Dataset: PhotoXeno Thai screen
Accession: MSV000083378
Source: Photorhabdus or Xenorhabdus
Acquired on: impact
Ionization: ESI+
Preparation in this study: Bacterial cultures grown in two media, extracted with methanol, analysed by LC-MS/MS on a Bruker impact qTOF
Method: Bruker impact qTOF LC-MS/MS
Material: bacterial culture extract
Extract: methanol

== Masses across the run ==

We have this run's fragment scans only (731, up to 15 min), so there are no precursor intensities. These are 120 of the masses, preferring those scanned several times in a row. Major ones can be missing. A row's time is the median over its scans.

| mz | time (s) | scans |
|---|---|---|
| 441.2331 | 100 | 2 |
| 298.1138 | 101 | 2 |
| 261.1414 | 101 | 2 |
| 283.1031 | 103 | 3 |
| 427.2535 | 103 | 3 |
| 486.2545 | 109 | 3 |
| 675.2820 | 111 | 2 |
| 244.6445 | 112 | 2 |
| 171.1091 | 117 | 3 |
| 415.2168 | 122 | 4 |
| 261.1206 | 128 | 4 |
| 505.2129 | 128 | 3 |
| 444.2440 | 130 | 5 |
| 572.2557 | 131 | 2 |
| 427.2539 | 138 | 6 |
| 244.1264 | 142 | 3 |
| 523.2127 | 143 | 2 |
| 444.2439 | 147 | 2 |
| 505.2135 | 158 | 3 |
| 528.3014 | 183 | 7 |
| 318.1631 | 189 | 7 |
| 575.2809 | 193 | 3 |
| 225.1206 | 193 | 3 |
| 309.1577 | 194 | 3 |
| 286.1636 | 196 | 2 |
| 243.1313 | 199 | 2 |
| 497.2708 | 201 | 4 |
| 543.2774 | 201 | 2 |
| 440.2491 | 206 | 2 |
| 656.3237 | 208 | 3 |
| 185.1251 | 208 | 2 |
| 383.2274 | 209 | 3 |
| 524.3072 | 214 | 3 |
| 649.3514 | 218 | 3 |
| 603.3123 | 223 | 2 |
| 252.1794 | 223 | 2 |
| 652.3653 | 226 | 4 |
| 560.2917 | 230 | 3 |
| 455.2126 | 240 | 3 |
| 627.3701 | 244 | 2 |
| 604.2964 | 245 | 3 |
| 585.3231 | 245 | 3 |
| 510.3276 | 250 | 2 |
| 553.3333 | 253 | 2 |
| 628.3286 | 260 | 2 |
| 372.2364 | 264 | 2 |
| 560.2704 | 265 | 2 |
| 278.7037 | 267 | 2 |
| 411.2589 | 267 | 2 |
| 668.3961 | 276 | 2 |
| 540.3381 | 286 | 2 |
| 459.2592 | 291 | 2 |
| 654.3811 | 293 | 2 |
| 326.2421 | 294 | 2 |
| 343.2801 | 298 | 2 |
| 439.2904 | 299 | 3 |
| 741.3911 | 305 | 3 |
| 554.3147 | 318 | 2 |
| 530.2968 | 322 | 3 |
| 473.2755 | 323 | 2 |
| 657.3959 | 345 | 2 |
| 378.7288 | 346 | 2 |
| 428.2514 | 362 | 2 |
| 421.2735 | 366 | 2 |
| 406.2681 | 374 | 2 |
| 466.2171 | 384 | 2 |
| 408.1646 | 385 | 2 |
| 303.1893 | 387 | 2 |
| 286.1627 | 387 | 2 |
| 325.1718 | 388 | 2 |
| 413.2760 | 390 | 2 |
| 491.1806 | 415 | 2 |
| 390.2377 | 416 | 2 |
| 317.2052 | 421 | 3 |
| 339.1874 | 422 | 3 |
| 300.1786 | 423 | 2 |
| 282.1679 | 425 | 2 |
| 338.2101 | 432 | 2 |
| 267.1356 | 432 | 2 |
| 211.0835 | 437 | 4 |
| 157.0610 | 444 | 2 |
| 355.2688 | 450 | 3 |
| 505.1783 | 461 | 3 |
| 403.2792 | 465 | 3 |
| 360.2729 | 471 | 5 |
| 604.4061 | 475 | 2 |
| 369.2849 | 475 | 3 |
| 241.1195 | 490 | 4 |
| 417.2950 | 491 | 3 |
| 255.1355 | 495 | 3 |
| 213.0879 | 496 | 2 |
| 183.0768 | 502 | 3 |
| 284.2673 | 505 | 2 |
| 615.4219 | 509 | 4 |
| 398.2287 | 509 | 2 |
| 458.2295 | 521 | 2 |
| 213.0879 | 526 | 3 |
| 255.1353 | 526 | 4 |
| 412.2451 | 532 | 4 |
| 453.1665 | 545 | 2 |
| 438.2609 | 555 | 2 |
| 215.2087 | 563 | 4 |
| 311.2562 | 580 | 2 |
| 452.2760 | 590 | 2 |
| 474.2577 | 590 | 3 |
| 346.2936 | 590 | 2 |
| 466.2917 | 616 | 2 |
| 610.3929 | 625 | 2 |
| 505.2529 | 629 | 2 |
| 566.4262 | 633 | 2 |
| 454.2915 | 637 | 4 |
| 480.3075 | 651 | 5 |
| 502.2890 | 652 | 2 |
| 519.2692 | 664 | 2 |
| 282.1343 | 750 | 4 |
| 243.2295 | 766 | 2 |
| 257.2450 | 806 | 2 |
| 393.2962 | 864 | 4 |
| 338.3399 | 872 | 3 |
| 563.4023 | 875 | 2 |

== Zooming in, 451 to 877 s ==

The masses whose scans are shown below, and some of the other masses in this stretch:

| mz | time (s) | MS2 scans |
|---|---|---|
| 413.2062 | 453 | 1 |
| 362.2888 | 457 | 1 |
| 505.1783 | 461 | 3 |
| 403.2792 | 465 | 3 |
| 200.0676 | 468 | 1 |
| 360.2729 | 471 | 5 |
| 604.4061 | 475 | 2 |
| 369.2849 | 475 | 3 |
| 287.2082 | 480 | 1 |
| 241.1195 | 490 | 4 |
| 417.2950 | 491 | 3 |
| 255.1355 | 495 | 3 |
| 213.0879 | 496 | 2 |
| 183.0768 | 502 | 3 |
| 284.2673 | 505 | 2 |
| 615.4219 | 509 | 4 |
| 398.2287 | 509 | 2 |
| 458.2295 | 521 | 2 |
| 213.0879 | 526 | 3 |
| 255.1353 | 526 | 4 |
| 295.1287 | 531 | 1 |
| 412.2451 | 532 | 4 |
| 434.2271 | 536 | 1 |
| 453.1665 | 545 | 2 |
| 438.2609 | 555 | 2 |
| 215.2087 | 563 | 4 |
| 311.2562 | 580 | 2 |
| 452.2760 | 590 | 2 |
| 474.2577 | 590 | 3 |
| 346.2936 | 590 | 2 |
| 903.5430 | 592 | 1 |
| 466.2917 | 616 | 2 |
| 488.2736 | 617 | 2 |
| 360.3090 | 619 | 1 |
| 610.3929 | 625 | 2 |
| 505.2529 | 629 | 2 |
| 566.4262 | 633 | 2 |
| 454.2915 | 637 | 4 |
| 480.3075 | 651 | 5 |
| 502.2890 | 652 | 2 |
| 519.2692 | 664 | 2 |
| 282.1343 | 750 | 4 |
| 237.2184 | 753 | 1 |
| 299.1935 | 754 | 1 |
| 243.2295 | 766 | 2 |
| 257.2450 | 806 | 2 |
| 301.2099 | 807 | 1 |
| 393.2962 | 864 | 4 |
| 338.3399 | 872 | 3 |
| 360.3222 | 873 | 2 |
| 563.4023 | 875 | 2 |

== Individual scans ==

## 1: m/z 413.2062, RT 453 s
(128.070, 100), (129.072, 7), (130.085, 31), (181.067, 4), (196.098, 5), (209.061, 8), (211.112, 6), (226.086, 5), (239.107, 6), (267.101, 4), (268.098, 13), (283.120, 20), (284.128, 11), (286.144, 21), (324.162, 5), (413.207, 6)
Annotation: Tentative formulas, best first: C23H29N2O5+ 0.66; C20H33N2O5S+ 0.32. Top candidate: [M+H]+ of C23H28N2O5. If C23H29N2O5+: fragment formulas: 286.144 C17H20NO3+, 284.128 C17H18NO3+, 283.120 C20H15N2+, 268.098 C16H14NO3+, 267.101 C17H15O3+, 239.107 C16H15O2+, 226.086 C14H12NO2+, 211.112 C15H15O+, 209.061 C14H9O2+, 196.098 C10H14NO3+, 130.085 C6H12NO2+, 128.070 C6H10NO2+.

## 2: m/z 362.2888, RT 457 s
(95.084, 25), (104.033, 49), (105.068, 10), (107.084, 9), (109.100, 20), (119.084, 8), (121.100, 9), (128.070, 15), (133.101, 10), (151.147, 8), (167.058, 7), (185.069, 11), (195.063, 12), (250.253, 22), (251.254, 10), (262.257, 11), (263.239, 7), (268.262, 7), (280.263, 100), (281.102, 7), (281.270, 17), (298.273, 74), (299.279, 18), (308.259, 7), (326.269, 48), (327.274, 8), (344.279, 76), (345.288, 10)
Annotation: Precursor loses H2O to 344.279, 2 H2O to 326.269, CH2O2 + H2O to 298.273. Tentative formulas, best first: C19H40NO5+ 0.86. Top candidate: [M+H]+ of C19H39NO5. If C19H40NO5+: assigned ions: 344.279 C19H38NO4+, 326.269 C19H36NO3+, 308.259 C19H34NO2+, 298.273 C18H36NO2+, 280.263 C18H34NO+, 268.262 C17H34NO+, 250.253 C17H32N+, 151.147 C11H19+, 133.101 C10H13+, 128.070 C6H10NO2+, 121.100 C9H13+, 119.084 C9H11+, 109.100 C8H13+, 107.084 C8H11+, 105.068 C8H9+, 104.033 C3H6NO3+, 95.084 C7H11+.

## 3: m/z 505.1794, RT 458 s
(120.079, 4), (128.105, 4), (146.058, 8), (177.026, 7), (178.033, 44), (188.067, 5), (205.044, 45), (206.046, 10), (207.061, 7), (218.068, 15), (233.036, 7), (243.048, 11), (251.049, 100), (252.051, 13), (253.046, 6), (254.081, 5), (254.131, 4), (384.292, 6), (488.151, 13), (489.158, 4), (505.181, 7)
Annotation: C28H29N2O5S+; most likely C28H28N2O5S as [M+H]+. No structure assigned. This scan alone may not settle the call. (p = 0.75).
Peaks:
488.151 C28H26NO5S+ loss of NH3
253.046 C15H9O4+
243.048 C14H11O2S+
205.044 C10H9N2OS+
178.033 C9H8NOS+
146.058 C9H8NO+
128.105 C7H14NO+

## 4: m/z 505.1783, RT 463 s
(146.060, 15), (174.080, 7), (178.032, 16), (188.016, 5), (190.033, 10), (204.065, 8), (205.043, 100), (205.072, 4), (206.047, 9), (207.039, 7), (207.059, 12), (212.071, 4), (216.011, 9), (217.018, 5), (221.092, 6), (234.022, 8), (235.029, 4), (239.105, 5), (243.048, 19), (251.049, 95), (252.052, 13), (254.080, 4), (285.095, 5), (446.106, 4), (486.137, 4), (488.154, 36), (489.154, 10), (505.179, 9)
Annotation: C28H29N2O5S+; most likely C28H28N2O5S as [M+H]+. No structure assigned. (p = 0.84).
Peaks:
505.179 C28H29N2O5S+ precursor
488.154 C28H26NO5S+ loss of NH3
446.106 C25H20NO5S+ loss of C3H9N
285.095 C17H17O2S+
254.080 C15H12NO3+
243.048 C14H11O2S+
234.022 C11H8NO3S+
216.011 C11H6NO2S+
207.059 C10H11N2OS+
207.039 C9H7N2O4+
205.043 C10H9N2OS+
190.033 C10H8NOS+
188.016 C10H6NOS+
178.032 C9H8NOS+
146.060 C9H8NO+

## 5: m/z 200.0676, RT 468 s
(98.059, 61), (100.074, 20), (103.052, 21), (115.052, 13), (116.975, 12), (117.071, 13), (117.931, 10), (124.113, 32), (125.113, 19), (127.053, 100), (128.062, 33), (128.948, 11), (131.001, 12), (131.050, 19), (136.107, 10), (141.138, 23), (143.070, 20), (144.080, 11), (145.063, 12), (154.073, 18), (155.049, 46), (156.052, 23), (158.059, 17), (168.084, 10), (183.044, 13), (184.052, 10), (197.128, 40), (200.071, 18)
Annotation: Precursor loses C2H2O to 158.059. Tentative formulas, best first: C12H10NO2+ 0.35.

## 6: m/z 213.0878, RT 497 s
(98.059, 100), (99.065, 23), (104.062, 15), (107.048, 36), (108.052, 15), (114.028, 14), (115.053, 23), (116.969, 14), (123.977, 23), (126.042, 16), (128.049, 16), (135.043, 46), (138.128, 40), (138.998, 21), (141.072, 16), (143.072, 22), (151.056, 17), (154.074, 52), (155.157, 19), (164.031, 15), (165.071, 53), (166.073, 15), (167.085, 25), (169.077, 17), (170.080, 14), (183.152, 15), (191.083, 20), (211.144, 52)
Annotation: Ion formula probably C14H13O2+. This scan alone may not settle the call. Some main peaks are unassigned, so the spectrum may be mixed.

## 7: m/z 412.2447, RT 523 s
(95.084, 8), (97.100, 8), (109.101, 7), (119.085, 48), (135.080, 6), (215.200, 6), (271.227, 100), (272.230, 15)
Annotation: Level 3: LPE 13:0 | C18H38NO7P | [M+H]+.
Peaks:
271.227 C16H31O3+
215.200 C13H27O2+
135.080 C9H11O+
119.085 C9H11+
109.101 C8H13+
97.100 C7H13+
95.084 C7H11+

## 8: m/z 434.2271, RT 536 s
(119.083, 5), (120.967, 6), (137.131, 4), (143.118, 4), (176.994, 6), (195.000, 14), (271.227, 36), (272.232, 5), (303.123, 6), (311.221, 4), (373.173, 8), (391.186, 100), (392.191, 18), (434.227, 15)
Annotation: This mass peaks at the same time as that of scan 7, and together they fit one molecule, C18H38NO7P, as [M+H]+ there and [M+Na]+ here. Likely the lipid LPE 13:0 (C18H38NO7P, [M+Na]+). (p = 0.79).
Peaks:
434.227 C18H38NNaO7P+ precursor
391.186 C16H33NaO7P+ loss of C2H5N
373.173 C16H31NaO6P+ loss of C2H7NO
271.227 C16H31O3+
120.967 C2H2O4P+

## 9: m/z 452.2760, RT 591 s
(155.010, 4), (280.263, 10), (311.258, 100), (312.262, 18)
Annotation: [M+H]+ of LPE 16:1, C21H42NO7P (rule-based lipid annotation). Double-bond position and branching are not determined.
Peaks:
311.258 C19H35O3+
280.263 C18H34NO+
155.010 C3H8O5P+

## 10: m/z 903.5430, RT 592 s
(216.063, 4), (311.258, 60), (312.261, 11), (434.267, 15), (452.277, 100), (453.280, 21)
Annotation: Appears at about the same time as scan 9, and the two masses fit one molecule, C21H42NO7P, as [M+H]+ there and [2M+H]+ here. That would make the ion C42H85N2O14P2+.

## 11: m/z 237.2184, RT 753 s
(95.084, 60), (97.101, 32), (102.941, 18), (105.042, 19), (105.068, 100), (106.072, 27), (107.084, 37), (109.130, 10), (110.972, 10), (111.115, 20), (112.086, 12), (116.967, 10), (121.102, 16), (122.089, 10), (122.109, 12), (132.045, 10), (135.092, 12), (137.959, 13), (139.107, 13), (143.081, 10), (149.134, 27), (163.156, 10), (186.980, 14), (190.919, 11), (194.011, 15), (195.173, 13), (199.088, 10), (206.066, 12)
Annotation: Precursor loses C3H6 to 195.173. By mass alone: 163.156 C6H19N4O+, 111.115 C8H15+, 97.101 C7H13+. Tentative formulas, best first: C16H29O+ 0.41.

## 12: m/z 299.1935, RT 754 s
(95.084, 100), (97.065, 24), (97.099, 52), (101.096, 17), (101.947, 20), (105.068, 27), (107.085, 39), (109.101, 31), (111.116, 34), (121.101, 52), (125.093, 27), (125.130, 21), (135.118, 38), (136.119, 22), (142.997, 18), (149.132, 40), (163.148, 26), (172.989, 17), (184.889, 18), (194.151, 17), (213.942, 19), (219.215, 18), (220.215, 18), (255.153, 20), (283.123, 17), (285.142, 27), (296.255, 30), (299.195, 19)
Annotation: By mass alone: 163.148 C12H19+, 125.130 C9H17+, 111.116 C8H15+, 107.085 C8H11+, 97.099 C7H13+. Tentative formulas, best first: C15H27N2O4+ 0.32.

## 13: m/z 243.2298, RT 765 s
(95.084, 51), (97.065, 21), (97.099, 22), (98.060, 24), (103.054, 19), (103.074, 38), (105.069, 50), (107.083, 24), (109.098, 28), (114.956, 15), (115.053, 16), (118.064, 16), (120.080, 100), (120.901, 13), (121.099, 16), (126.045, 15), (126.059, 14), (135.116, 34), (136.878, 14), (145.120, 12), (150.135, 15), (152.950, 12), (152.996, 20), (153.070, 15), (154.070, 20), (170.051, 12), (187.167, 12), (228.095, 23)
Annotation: Precursor loses C4H8 to 187.167. By mass alone: 97.099 C7H13+.

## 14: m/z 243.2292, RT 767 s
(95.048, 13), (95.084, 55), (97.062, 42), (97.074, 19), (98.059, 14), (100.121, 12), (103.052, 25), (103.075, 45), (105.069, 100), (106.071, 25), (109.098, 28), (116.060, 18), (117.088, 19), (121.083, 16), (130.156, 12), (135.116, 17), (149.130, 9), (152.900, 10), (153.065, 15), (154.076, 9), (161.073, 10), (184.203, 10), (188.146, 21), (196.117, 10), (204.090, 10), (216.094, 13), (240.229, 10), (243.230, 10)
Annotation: No annotation.

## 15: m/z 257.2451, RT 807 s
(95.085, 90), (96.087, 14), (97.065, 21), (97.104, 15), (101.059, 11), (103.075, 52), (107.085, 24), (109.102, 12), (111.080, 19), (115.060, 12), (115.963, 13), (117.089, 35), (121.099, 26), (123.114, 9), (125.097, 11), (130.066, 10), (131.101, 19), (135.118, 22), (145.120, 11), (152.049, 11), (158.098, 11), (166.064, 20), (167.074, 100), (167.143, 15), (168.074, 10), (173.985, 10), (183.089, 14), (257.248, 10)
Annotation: Composition C16H33O2+; not identified further. (p = 0.95). Likely class: Fatty Acyls.
Peaks:
257.248 C16H33O2+ precursor
145.120 C8H17O2+
135.118 C10H15+
125.097 C8H13O+
121.099 C9H13+
117.089 C6H13O2+
111.080 C7H11O+
109.102 C8H13+
107.085 C8H11+
103.075 C5H11O2+
101.059 C5H9O2+
97.065 C6H9O+
95.085 C7H11+
Chance of each structure for C16H32O2 [M+H]+:
Methyl pentadecanoate, CCCCCCCCCCCCCCC(=O)OC: 46%
not listed: 54%

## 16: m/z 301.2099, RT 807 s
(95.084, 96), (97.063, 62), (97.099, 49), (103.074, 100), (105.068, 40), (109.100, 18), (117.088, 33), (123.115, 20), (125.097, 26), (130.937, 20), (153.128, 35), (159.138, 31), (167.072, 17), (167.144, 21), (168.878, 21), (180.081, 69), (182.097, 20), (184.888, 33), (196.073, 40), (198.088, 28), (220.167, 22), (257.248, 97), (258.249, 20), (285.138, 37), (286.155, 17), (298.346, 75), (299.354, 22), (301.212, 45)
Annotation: By mass alone: 125.097 C8H13O+, 97.099 C7H13+.

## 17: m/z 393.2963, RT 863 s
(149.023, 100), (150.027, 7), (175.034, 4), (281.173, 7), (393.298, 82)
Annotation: C22H42NaO4+; most likely C22H42O4 as [M+Na]+. No structure assigned.

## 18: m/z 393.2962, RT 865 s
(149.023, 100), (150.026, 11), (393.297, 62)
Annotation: C22H42NaO4+; most likely C22H42O4 as [M+Na]+. No structure assigned.

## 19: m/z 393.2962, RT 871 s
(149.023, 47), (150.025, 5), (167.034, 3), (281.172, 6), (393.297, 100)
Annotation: C22H42NaO4+; most likely C22H42O4 as [M+Na]+. No structure assigned.

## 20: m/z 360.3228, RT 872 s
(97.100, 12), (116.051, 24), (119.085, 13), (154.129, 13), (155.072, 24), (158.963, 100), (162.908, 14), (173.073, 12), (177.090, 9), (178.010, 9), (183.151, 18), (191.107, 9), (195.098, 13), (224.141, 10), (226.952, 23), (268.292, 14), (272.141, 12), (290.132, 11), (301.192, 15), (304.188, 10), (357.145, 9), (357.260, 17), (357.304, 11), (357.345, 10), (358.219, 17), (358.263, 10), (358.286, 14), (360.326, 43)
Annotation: Composition C22H43NNaO+; not identified further. Another ion of the same compound would help confirm this. Some main peaks are unassigned, so the spectrum may be mixed.

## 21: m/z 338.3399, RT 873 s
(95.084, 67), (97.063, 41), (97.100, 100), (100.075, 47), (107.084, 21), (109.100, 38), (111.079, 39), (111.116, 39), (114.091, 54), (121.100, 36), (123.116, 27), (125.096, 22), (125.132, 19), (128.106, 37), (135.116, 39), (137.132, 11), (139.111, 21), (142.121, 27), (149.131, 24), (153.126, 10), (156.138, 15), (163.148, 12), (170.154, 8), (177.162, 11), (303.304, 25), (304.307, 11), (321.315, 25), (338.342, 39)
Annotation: C22H43NO, [M+H]+: FA 22:1 amide or an isomer (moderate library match). Double-bond position and branching are not determined. Belongs to fatty acid amide.
Peaks:
338.342 C22H44NO+ precursor
321.315 C22H41O+ loss of NH3
303.304 C22H39+ loss of H2O + NH3
177.162 C13H21+
170.154 C10H20NO+
163.148 C12H19+
156.138 C9H18NO+
153.126 C10H17O+
149.131 C11H17+
142.121 C8H16NO+
139.111 C9H15O+
137.132 C10H17+
135.116 C10H15+
128.106 C7H14NO+
125.096 C8H13O+
123.116 C9H15+
121.100 C9H13+
114.091 C6H12NO+
111.116 C8H15+
109.100 C8H13+
107.084 C8H11+
100.075 C5H10NO+
97.100 C7H13+
95.084 C7H11+

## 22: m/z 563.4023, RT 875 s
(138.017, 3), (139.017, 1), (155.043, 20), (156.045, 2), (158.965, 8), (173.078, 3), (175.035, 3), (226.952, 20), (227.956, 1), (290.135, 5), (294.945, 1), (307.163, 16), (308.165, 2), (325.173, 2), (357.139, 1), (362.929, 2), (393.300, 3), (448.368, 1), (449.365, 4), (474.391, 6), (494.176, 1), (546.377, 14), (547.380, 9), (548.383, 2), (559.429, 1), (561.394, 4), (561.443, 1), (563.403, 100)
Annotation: Ion formula probably C30H56N2NaO6+. (p = 0.56).
Peaks:
563.403 C30H56N2NaO6+ precursor
546.377 C30H53NNaO6+ loss of NH3
Chance of each structure for C30H56N2O6 [M+Na]+:
CCCCCCCCCCCCCCCC(=O)OC(CCCCCCC)CC(=O)NC(CC(N)=O)C(=O)O (in silico): 13%
not listed: 87%

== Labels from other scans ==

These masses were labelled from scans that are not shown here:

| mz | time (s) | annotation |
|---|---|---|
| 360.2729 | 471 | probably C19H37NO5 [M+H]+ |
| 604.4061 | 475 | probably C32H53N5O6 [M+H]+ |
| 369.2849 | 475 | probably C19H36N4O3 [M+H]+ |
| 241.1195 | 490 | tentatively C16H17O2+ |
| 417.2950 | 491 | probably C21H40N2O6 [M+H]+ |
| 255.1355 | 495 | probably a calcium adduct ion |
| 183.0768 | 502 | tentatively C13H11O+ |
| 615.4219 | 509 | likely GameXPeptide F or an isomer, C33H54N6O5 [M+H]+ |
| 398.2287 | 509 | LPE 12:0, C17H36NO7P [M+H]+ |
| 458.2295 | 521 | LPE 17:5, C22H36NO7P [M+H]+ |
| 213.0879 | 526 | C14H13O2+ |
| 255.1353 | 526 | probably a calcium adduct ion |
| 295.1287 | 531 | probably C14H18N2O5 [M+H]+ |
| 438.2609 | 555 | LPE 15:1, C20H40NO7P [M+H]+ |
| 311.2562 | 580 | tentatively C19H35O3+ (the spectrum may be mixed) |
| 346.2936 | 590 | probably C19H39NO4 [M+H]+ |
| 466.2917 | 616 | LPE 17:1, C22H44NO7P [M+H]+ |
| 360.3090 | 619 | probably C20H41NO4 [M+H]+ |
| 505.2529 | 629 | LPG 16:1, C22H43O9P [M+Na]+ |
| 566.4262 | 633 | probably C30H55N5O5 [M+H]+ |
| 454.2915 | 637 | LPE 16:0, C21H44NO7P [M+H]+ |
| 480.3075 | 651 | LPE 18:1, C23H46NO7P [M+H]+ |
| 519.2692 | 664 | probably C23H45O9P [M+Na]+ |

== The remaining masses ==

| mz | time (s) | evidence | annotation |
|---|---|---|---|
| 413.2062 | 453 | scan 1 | no label |
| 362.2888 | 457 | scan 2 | no label |
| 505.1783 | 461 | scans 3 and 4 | probably C28H28N2O5S [M+H]+ |
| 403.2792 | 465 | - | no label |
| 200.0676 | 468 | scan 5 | no label |
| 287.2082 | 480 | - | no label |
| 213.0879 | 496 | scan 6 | tentatively C14H13O2+ (the spectrum may be mixed) |
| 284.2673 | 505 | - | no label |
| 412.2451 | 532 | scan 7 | LPE 13:0, C18H38NO7P [M+H]+ |
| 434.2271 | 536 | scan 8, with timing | probably [M+Na]+ of the molecule that gives 412.2451 (LPE 13:0) |
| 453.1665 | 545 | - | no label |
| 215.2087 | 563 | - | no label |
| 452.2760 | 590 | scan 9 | LPE 16:1, C21H42NO7P [M+H]+ |
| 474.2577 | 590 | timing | probably [M+Na]+ of the molecule that gives 452.2760 (LPE 16:1) |
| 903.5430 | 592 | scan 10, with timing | probably [2M+H]+ of the molecule that gives 452.2760 (LPE 16:1) |
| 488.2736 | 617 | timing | probably [M+Na]+ of the molecule that gives 466.2917 (LPE 17:1) |
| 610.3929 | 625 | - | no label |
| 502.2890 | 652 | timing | probably [M+Na]+ of the molecule that gives 480.3075 (LPE 18:1) |
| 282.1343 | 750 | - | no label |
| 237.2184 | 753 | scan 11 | no label |
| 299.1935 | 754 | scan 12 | no label |
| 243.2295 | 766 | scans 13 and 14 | no label |
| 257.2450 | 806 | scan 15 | C16H33O2+ |
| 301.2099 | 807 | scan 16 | no label |
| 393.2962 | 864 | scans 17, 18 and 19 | probably C22H42O4 [M+Na]+ |
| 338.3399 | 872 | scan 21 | tentatively FA 22:1 amide or an isomer, C22H43NO [M+H]+, usually a lab contaminant |
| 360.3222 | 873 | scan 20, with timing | probably [M+Na]+ of the molecule that gives 338.3399 (tentatively FA 22:1 amide or an isomer), usually a lab contaminant |
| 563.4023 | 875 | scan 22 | tentatively C30H56N2NaO6+ |

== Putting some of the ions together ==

- At 532 s, 2 masses probably come from one molecule, LPE 13:0 (C18H38NO7P): 412.2451 [M+H]+ and 434.2271 [M+Na]+.
- At 590 s, 3 masses probably come from one molecule, LPE 16:1 (C21H42NO7P): 452.2760 [M+H]+, 474.2577 [M+Na]+ and 903.5430 [2M+H]+.
- At 616 s, 2 masses probably come from one molecule, LPE 17:1 (C22H44NO7P): 466.2917 [M+H]+ and 488.2736 [M+Na]+.
- At 651 s, 2 masses probably come from one molecule, LPE 18:1 (C23H46NO7P): 480.3075 [M+H]+ and 502.2890 [M+Na]+.
- At 872 s, 2 masses probably come from one molecule, tentatively FA 22:1 amide or an isomer (C22H43NO), usually a lab contaminant: 338.3399 [M+H]+ and 360.3222 [M+Na]+.